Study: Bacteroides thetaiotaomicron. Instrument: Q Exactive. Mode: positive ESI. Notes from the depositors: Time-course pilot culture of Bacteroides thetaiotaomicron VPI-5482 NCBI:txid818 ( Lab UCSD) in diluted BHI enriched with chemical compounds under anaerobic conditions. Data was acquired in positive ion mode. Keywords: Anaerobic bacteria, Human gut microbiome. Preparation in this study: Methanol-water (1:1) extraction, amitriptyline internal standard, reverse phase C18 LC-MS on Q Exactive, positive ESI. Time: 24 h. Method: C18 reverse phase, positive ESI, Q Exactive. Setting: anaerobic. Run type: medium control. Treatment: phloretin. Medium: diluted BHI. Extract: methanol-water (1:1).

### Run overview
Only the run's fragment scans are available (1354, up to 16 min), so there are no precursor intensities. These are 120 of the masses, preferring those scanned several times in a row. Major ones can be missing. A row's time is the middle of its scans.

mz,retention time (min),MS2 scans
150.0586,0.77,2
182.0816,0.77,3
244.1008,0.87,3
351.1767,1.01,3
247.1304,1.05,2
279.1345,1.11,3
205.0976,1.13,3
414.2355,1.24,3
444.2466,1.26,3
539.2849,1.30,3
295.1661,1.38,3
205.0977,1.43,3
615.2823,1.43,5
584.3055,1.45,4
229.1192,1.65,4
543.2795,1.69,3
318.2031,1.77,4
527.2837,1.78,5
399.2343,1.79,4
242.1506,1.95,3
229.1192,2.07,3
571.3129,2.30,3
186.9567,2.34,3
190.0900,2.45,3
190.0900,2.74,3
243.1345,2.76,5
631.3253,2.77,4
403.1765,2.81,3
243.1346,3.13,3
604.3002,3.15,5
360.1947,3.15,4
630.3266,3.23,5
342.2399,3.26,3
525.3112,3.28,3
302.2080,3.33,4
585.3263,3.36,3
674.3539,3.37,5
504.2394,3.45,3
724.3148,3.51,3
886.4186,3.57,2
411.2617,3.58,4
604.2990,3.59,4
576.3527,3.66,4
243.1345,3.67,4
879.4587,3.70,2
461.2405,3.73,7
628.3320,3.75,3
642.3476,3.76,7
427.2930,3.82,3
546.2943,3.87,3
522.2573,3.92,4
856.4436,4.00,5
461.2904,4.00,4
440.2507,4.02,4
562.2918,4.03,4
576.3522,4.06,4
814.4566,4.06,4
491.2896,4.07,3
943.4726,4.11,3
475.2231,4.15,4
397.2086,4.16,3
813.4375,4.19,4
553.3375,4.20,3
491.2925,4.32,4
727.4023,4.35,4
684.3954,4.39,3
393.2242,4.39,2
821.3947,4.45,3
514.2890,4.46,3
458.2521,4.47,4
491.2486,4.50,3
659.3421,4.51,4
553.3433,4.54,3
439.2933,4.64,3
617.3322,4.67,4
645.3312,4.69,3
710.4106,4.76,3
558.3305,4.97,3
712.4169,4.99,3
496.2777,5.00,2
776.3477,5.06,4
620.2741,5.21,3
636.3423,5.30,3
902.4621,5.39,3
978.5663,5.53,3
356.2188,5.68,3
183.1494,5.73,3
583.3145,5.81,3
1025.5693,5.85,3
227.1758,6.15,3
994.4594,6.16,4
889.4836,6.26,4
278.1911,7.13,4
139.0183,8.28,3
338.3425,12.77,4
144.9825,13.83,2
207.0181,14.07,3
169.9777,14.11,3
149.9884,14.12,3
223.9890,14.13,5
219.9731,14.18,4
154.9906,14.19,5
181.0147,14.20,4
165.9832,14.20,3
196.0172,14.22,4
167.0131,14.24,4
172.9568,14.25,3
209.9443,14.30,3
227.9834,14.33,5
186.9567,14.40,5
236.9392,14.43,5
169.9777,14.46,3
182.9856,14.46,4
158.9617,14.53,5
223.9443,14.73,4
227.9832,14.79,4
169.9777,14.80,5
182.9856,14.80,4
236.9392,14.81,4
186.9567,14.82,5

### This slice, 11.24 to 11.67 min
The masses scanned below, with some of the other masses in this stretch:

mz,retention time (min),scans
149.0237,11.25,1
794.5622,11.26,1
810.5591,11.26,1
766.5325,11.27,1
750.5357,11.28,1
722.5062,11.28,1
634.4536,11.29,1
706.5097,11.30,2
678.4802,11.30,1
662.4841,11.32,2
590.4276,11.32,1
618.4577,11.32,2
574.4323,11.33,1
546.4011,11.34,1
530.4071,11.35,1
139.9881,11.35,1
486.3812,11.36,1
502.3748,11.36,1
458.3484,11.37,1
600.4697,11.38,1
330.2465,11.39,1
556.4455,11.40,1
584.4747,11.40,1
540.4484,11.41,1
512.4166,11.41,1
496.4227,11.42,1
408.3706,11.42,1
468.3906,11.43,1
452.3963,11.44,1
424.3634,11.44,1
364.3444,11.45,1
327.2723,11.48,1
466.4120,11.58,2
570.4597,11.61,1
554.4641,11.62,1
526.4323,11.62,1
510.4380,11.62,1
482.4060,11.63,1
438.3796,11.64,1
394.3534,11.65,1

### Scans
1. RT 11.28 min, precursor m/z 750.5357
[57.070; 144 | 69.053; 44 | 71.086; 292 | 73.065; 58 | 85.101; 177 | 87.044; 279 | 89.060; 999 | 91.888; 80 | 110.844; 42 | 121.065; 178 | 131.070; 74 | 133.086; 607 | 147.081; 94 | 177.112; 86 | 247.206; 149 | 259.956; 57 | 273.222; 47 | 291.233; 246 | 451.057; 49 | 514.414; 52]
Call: Best ion formula, uncertain: C39H76NO12+.
Possible structures for C39H72O12 [M+NH4]+ (probability):
  CCCCCCCCCc1ccc(OCCOCCOCCOCCOCCOCCOCCOCCOCCOCCOCCOCC)cc1 13%
  not listed 87%
Peak formulas, by exact mass:
  57.070 C4H9+
  71.086 C5H11+
  73.065 C4H9O+
  85.101 C6H13+
  87.044 C4H7O2+
  89.060 C4H9O2+
  121.065 C8H9O+
  131.070 C6H11O3+
  133.086 C6H13O3+
  147.081 C10H11O+
  177.112 C8H17O4+
  247.206 C17H27O+
  273.222 C19H29O+
  291.233 C19H31O2+

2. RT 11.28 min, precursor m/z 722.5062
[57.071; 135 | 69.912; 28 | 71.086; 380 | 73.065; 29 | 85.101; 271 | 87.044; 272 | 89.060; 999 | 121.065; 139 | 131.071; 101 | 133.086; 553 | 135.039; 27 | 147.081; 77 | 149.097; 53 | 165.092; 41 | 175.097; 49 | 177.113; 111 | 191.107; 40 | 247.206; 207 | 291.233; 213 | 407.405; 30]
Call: [M+NH4]+ of C37H68O12; a weak lead is CCCCCCCCCc1ccc(OCCOCCOCCOCCOCCOCCOCCOCCOCCOCCOCCO)cc1 or something close to it.
Possible structures for C37H68O12 [M+NH4]+ (probability):
  CCCCCCCCCc1ccc(OCCOCCOCCOCCOCCOCCOCCOCCOCCOCCOCCO)cc1 37%
  CCCCCCC(C)(C)c1ccc(OCCOCCOCCOCCOCCOCCOCCOCCOCCOCCOCCO)cc1 11%
  CCC(C)CCC(CC)c1ccc(OCCOCCOCCOCCOCCOCCOCCOCCOCCOCCOCCO)cc1 6%
  not listed 46%
Peak formulas, by exact mass:
  57.071 C4H9+
  71.086 C5H11+
  85.101 C6H13+
  87.044 C4H7O2+
  89.060 C4H9O2+
  121.065 C8H9O+
  131.071 C6H11O3+
  133.086 C6H13O3+
  147.081 C10H11O+
  149.097 C10H13O+
  165.092 C10H13O2+
  175.097 C8H15O4+
  177.113 C8H17O4+
  191.107 C12H15O2+
  247.206 C17H27O+
  291.233 C19H31O2+

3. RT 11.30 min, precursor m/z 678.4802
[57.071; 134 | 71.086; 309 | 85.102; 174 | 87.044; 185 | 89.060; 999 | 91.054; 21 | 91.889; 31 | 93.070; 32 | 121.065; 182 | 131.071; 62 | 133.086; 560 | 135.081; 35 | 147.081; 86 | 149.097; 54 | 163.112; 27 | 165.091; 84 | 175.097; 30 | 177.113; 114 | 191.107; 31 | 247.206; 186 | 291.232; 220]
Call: Likely formula C35H64O11 ([M+NH4]+, ion C35H68NO11+). Likely class: Phenol ethers.
Possible structures for C35H64O11 [M+NH4]+ (probability):
  CCCCCCCCCc1ccc(OCCOCCOCCOCCOCCOCCOCCOCCOCCOCCO)cc1 29%
  CCCCCCC(C)(C)c1ccc(OCCOCCOCCOCCOCCOCCOCCOCCOCCOCCO)cc1 14%
  CC(C)C(C)CC(C)(C)c1ccc(OCCOCCOCCOCCOCCOCCOCCOCCOCCOCCO)cc1 6%
  CC(C)CCCCCCc1ccc(OCCOCCOCCOCCOCCOCCOCCOCCOCCOCCO)cc1 3%
  not listed 48%
Peak formulas, by exact mass:
  57.071 C4H9+
  71.086 C5H11+
  85.102 C6H13+
  87.044 C4H7O2+
  89.060 C4H9O2+
  121.065 C8H9O+
  131.071 C6H11O3+
  133.086 C6H13O3+
  147.081 C10H11O+
  149.097 C10H13O+
  165.091 C10H13O2+
  177.113 C8H17O4+
  247.206 C17H27O+
  291.232 C19H31O2+

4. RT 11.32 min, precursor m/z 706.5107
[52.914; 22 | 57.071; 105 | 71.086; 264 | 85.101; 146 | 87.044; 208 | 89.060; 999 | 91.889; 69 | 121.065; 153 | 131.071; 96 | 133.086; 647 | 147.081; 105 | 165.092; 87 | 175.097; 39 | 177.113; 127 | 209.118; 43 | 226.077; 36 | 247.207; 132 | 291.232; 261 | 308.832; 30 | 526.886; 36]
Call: [M+NH4]+ of C37H68O11; a weak lead is CCCCCCCCCc1ccc(OCCOCCOCCOCCOCCOCCOCCOCCOCCOCCOCC)cc1 or something close to it.
Possible structures for C37H68O11 [M+NH4]+ (probability):
  CCCCCCCCCc1ccc(OCCOCCOCCOCCOCCOCCOCCOCCOCCOCCOCC)cc1 23%
  CCCCCCCCCCCc1ccc(OCCOCCOCCOCCOCCOCCOCCOCCOCCOCCO)cc1 (in silico) 4%
  not listed 73%
Peak formulas, by exact mass:
  57.071 C4H9+
  71.086 C5H11+
  85.101 C6H13+
  87.044 C4H7O2+
  121.065 C8H9O+
  131.071 C6H11O3+
  147.081 C10H11O+
  165.092 C10H13O2+
  209.118 C12H17O3+
  291.232 C19H31O2+

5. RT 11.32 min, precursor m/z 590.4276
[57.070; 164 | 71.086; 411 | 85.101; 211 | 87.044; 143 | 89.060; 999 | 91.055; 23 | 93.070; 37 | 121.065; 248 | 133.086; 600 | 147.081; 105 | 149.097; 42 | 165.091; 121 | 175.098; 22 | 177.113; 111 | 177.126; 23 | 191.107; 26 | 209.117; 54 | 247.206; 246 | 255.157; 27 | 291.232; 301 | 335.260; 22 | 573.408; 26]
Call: [M+NH4]+ of C31H56O9; a weak lead is CCCCCCCCCc1ccc(OCCOCCOCCOCCOCCOCCOCCOCCO)cc1 or something close to it.
Possible structures for C31H56O9 [M+NH4]+ (probability):
  CCCCCCCCCc1ccc(OCCOCCOCCOCCOCCOCCOCCOCCO)cc1 30%
  CCCCCCC(C)(C)c1ccc(OCCOCCOCCOCCOCCOCCOCCOCCO)cc1 20%
  not listed 50%
Peak formulas, by exact mass:
  57.070 C4H9+
  71.086 C5H11+
  85.101 C6H13+
  87.044 C4H7O2+
  121.065 C8H9O+
  147.081 C10H11O+
  149.097 C10H13O+
  165.091 C10H13O2+
  209.117 C12H17O3+
  247.206 C17H27O+
  291.232 C19H31O2+

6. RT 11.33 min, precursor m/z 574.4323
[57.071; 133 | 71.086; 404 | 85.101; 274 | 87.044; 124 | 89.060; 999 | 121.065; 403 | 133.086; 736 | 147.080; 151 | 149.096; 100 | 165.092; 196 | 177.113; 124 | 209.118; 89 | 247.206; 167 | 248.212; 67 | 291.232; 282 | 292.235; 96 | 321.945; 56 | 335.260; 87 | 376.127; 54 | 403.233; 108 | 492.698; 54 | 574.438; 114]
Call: [M+NH4]+ of C31H56O8; a weak lead is CCCCCCCCCc1ccc(OCCOCCOCCOCCOCCOCCOCCOCC)cc1 or something close to it.
Peak formulas, by exact mass:
  57.071 C4H9+
  71.086 C5H11+
  85.101 C6H13+
  87.044 C4H7O2+
  121.065 C8H9O+
  147.080 C10H11O+
  149.096 C10H13O+
  165.092 C10H13O2+
  209.118 C12H17O3+
  247.206 C17H27O+
  291.232 C19H31O2+
  403.233 C20H35O8+ loss of C11H25N
  574.438 C31H60NO8+ (precursor)

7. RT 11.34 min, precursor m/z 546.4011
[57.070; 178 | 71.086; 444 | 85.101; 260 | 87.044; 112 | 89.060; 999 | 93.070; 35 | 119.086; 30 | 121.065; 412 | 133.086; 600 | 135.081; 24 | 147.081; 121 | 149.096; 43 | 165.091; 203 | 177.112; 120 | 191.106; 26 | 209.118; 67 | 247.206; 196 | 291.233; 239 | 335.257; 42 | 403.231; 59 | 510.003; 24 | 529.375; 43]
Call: [M+NH4]+ of C29H52O8; best candidate, uncertain: CCCCCCCCCc1ccc(OCCOCCOCCOCCOCCOCCOCCO)cc1.
Possible structures for C29H52O8 [M+NH4]+ (probability):
  CCCCCCCCCc1ccc(OCCOCCOCCOCCOCCOCCOCCO)cc1 55%
  CCCCCCC(C)(C)c1ccc(OCCOCCOCCOCCOCCOCCOCCO)cc1 9%
  CCC(C)CCC(CC)c1ccc(OCCOCCOCCOCCOCCOCCOCCO)cc1 4%
  not listed 32%
Peak formulas, by exact mass:
  57.070 C4H9+
  71.086 C5H11+
  85.101 C6H13+
  87.044 C4H7O2+
  121.065 C8H9O+
  147.081 C10H11O+
  149.096 C10H13O+
  165.091 C10H13O2+
  209.118 C12H17O3+
  247.206 C17H27O+
  291.233 C19H31O2+
  529.375 C29H53O8+ loss of NH3

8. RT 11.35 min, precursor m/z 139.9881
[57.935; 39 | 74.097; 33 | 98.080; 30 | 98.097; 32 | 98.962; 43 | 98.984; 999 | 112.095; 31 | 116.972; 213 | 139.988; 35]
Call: Reads as inorganic or metal-containing ion.

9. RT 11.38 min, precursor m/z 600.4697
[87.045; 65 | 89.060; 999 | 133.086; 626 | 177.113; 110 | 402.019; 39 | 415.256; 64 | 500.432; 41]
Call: [M+NH4]+ of C30H62O10; probably Polidocanol, CCCCCCCCCCCCOCCOCCOCCOCCOCCOCCOCCOCCOCCO or a near isomer.
Peak formulas, by exact mass:
  87.045 C4H7O2+
  89.060 C4H9O2+
  133.086 C6H13O3+
  177.113 C8H17O4+
  415.256 C18H39O10+ loss of C12H27N
  500.432 C29H58NO5+

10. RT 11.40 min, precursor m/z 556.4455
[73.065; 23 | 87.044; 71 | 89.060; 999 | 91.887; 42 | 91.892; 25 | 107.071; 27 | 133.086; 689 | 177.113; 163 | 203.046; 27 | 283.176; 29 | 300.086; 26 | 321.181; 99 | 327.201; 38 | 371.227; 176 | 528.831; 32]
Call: [M+NH4]+ of C28H58O9; probably Octaethylene glycol monododecyl ether, CCCCCCCCCCCCOCCOCCOCCOCCOCCOCCOCCOCCO or a near isomer.
Peak formulas, by exact mass:
  87.044 C4H7O2+
  89.060 C4H9O2+
  133.086 C6H13O3+
  177.113 C8H17O4+
  371.227 C16H35O9+ loss of C12H27N

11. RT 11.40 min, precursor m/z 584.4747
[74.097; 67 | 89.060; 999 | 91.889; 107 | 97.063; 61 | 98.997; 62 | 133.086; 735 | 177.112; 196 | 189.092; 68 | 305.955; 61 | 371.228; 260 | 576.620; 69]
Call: [M+NH4]+ of C30H62O9; a weak lead is CCCCCCCCCCCCCCOCCOCCOCCOCCOCCOCCOCCOCCO or something close to it. Likely class: Organooxygen compounds.
Peak formulas, by exact mass:
  89.060 C4H9O2+
  133.086 C6H13O3+
  177.112 C8H17O4+
  189.092 C12H13O2+
  371.228 C16H35O9+

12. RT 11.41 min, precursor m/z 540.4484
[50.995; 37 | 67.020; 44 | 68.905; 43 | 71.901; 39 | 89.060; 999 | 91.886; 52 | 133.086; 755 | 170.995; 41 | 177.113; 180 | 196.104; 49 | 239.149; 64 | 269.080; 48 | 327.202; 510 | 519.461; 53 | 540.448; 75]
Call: [M+NH4]+ of C28H58O8; a weak lead is CCCCCCCCCCCCCCOCCOCCOCCOCCOCCOCCOCCO or something close to it.
Peak formulas, by exact mass:
  239.149 C10H23O6+
  327.202 C14H31O8+
  540.448 C28H62NO8+ (precursor)

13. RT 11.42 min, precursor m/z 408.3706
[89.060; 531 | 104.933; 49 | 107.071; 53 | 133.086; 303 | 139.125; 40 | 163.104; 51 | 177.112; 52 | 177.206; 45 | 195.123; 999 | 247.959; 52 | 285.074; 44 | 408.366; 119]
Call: Likely formula C22H46O5 ([M+NH4]+, ion C22H50NO5+).
Possible structures for C22H46O5 [M+NH4]+ (probability):
  2-[2-[2-(2-tetradecoxyethoxy)ethoxy]ethoxy]ethanol, CCCCCCCCCCCCCCOCCOCCOCCOCCO 30%
  CCCCCCCCCCCCC(C)OCCOCCOCCOCCO (in silico) 3%
  not listed 67%
Peak formulas, by exact mass:
  107.071 C4H11O3+
  195.123 C8H19O5+
  408.366 C22H50NO5+ (precursor)

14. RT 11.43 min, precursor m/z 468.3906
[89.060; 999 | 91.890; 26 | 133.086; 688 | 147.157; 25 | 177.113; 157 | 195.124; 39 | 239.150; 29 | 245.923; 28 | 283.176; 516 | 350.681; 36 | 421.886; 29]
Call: Likely formula C24H50O7 ([M+NH4]+, ion C24H54NO7+). Likely class: Organooxygen compounds.
Possible structures for C24H50O7 [M+NH4]+ (probability):
  Hexaethylene glycol monododecyl ether, CCCCCCCCCCCCOCCOCCOCCOCCOCCOCCO 38%
  CCCCCCCCCCC(C)OCCOCCOCCOCCOCCOCCO (in silico) 5%
  not listed 57%
Peak formulas, by exact mass:
  283.176 C12H27O7+ loss of C12H27N

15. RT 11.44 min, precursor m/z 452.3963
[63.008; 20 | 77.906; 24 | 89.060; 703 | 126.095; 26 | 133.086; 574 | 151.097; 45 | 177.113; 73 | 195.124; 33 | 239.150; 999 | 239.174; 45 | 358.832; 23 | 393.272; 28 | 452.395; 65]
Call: [M+NH4]+ of C24H50O6; probably CCCCCCCCCCCCCCOCCOCCOCCOCCOCCO or a near isomer.
Peak formulas, by exact mass:
  151.097 C6H15O4+
  239.150 C10H23O6+
  452.395 C24H54NO6+ (precursor)

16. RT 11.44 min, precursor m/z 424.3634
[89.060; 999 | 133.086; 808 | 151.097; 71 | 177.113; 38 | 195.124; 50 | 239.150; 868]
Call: [M+NH4]+ of C22H46O6; probably Laureth-5, CCCCCCCCCCCCOCCOCCOCCOCCOCCO or a near isomer.
Possible structures for C22H46O6 [M+NH4]+ (probability):
  Laureth-5, CCCCCCCCCCCCOCCOCCOCCOCCOCCO 49%
  CCCCCCCCCCC(C)OCCOCCOCCOCCOCCO 17%
  CCCCCCCCCC(CC)OCCOCCOCCOCCOCCO 9%
  CCCCCCCC(CCCC)OCCOCCOCCOCCOCCO 4%
  not listed 21%
Peak formulas, by exact mass:
  151.097 C6H15O4+
  195.124 C8H19O5+
  239.150 C10H23O6+ loss of C12H27N

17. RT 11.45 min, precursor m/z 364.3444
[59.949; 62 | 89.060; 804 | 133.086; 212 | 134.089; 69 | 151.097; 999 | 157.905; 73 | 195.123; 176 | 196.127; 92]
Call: Likely formula C20H42O4 ([M+NH4]+, ion C20H46NO4+).
Possible structures for C20H42O4 [M+NH4]+ (probability):
  2-[2-(2-tetradecoxyethoxy)ethoxy]ethanol, CCCCCCCCCCCCCCOCCOCCOCCO 51%
  2-[2-(2-tetradecan-2-yloxyethoxy)ethoxy]ethanol, CCCCCCCCCCCCC(C)OCCOCCOCCO 5%
  not listed 44%
Peak formulas, by exact mass:
  151.097 C6H15O4+

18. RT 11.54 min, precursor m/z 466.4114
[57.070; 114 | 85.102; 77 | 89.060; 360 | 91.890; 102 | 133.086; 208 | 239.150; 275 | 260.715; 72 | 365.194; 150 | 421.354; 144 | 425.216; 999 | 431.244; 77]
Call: Best ion formula, uncertain: C25H56NO6+. Much of the strong signal is not assigned to this ion.

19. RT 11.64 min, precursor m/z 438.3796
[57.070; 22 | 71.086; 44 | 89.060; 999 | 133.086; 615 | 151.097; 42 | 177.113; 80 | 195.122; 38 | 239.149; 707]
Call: Likely formula C23H48O6 ([M+NH4]+, ion C23H52NO6+).
Possible structures for C23H48O6 [M+NH4]+ (probability):
  2-[2-[2-[2-(2-tridecoxyethoxy)ethoxy]ethoxy]ethoxy]ethanol, CCCCCCCCCCCCCOCCOCCOCCOCCOCCO 20%
  CCCCCCCCCCCC(C)OCCOCCOCCOCCOCCO (in silico) 11%
  not listed 69%
Peak formulas, by exact mass:
  71.086 C5H11+
  151.097 C6H15O4+
  239.149 C10H23O6+ loss of C13H29N

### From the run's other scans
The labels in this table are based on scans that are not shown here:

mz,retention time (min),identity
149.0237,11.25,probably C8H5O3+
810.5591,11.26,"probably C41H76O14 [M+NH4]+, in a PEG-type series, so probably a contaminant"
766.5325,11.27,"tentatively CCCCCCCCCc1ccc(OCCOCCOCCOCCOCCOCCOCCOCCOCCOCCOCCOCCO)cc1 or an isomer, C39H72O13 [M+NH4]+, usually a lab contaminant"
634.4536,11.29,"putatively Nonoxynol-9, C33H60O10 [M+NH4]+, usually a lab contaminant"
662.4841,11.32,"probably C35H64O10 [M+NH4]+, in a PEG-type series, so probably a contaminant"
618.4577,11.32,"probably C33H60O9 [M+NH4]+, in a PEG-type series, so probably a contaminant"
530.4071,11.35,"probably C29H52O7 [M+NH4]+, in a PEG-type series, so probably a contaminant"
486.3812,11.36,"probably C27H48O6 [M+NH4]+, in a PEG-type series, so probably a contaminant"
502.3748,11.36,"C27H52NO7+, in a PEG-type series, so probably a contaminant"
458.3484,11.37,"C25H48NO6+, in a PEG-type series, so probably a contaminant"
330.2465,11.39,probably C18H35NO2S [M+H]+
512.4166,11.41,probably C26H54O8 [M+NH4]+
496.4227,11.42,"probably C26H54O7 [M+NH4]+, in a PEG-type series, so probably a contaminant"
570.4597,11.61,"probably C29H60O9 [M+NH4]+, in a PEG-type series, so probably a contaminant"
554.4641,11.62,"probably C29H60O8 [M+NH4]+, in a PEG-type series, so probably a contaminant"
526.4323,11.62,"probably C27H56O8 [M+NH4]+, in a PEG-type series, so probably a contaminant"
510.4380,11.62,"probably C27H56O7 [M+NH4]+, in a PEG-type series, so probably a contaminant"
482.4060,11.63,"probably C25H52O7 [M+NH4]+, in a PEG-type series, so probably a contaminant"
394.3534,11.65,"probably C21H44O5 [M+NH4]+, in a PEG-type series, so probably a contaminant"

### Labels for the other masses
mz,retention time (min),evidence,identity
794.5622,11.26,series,"likely a PEG-type polymer or detergent, in a series with steps of C2H4O"
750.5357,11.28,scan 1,"tentatively C39H76NO12+, in a PEG-type series, so probably a contaminant"
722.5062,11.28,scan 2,"tentatively CCCCCCCCCc1ccc(OCCOCCOCCOCCOCCOCCOCCOCCOCCOCCOCCO)cc1 or an isomer, C37H68O12 [M+NH4]+, usually a lab contaminant"
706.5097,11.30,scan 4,"tentatively CCCCCCCCCc1ccc(OCCOCCOCCOCCOCCOCCOCCOCCOCCOCCOCC)cc1 or an isomer, C37H68O11 [M+NH4]+, usually a lab contaminant"
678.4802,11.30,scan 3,"probably C35H64O11 [M+NH4]+, in a PEG-type series, so probably a contaminant"
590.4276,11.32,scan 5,"tentatively CCCCCCCCCc1ccc(OCCOCCOCCOCCOCCOCCOCCOCCO)cc1 or an isomer, C31H56O9 [M+NH4]+, usually a lab contaminant"
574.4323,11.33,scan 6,"tentatively CCCCCCCCCc1ccc(OCCOCCOCCOCCOCCOCCOCCOCC)cc1 or an isomer, C31H56O8 [M+NH4]+, usually a lab contaminant"
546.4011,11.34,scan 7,"tentatively CCCCCCCCCc1ccc(OCCOCCOCCOCCOCCOCCOCCO)cc1, C29H52O8 [M+NH4]+, usually a lab contaminant"
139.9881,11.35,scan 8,probably an inorganic or metal-containing ion
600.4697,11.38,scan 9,"likely Polidocanol or an isomer, C30H62O10 [M+NH4]+, usually a lab contaminant"
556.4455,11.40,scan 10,"likely Octaethylene glycol monododecyl ether or an isomer, C28H58O9 [M+NH4]+, usually a lab contaminant"
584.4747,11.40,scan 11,"tentatively CCCCCCCCCCCCCCOCCOCCOCCOCCOCCOCCOCCOCCO or an isomer, C30H62O9 [M+NH4]+, usually a lab contaminant"
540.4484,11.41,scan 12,"tentatively CCCCCCCCCCCCCCOCCOCCOCCOCCOCCOCCOCCO or an isomer, C28H58O8 [M+NH4]+, usually a lab contaminant"
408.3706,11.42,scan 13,"probably C22H46O5 [M+NH4]+, in a PEG-type series, so probably a contaminant"
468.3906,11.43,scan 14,probably C24H50O7 [M+NH4]+
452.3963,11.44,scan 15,"likely CCCCCCCCCCCCCCOCCOCCOCCOCCOCCO or an isomer, C24H50O6 [M+NH4]+, usually a lab contaminant"
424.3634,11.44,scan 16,"likely Laureth-5 or an isomer, C22H46O6 [M+NH4]+, usually a lab contaminant"
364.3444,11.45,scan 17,"probably C20H42O4 [M+NH4]+, in a PEG-type series, so probably a contaminant"
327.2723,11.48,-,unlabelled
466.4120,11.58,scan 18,"tentatively C25H56NO6+ (the spectrum may be mixed), in a PEG-type series, so probably a contaminant"
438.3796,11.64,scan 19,"probably C23H48O6 [M+NH4]+, in a PEG-type series, so probably a contaminant"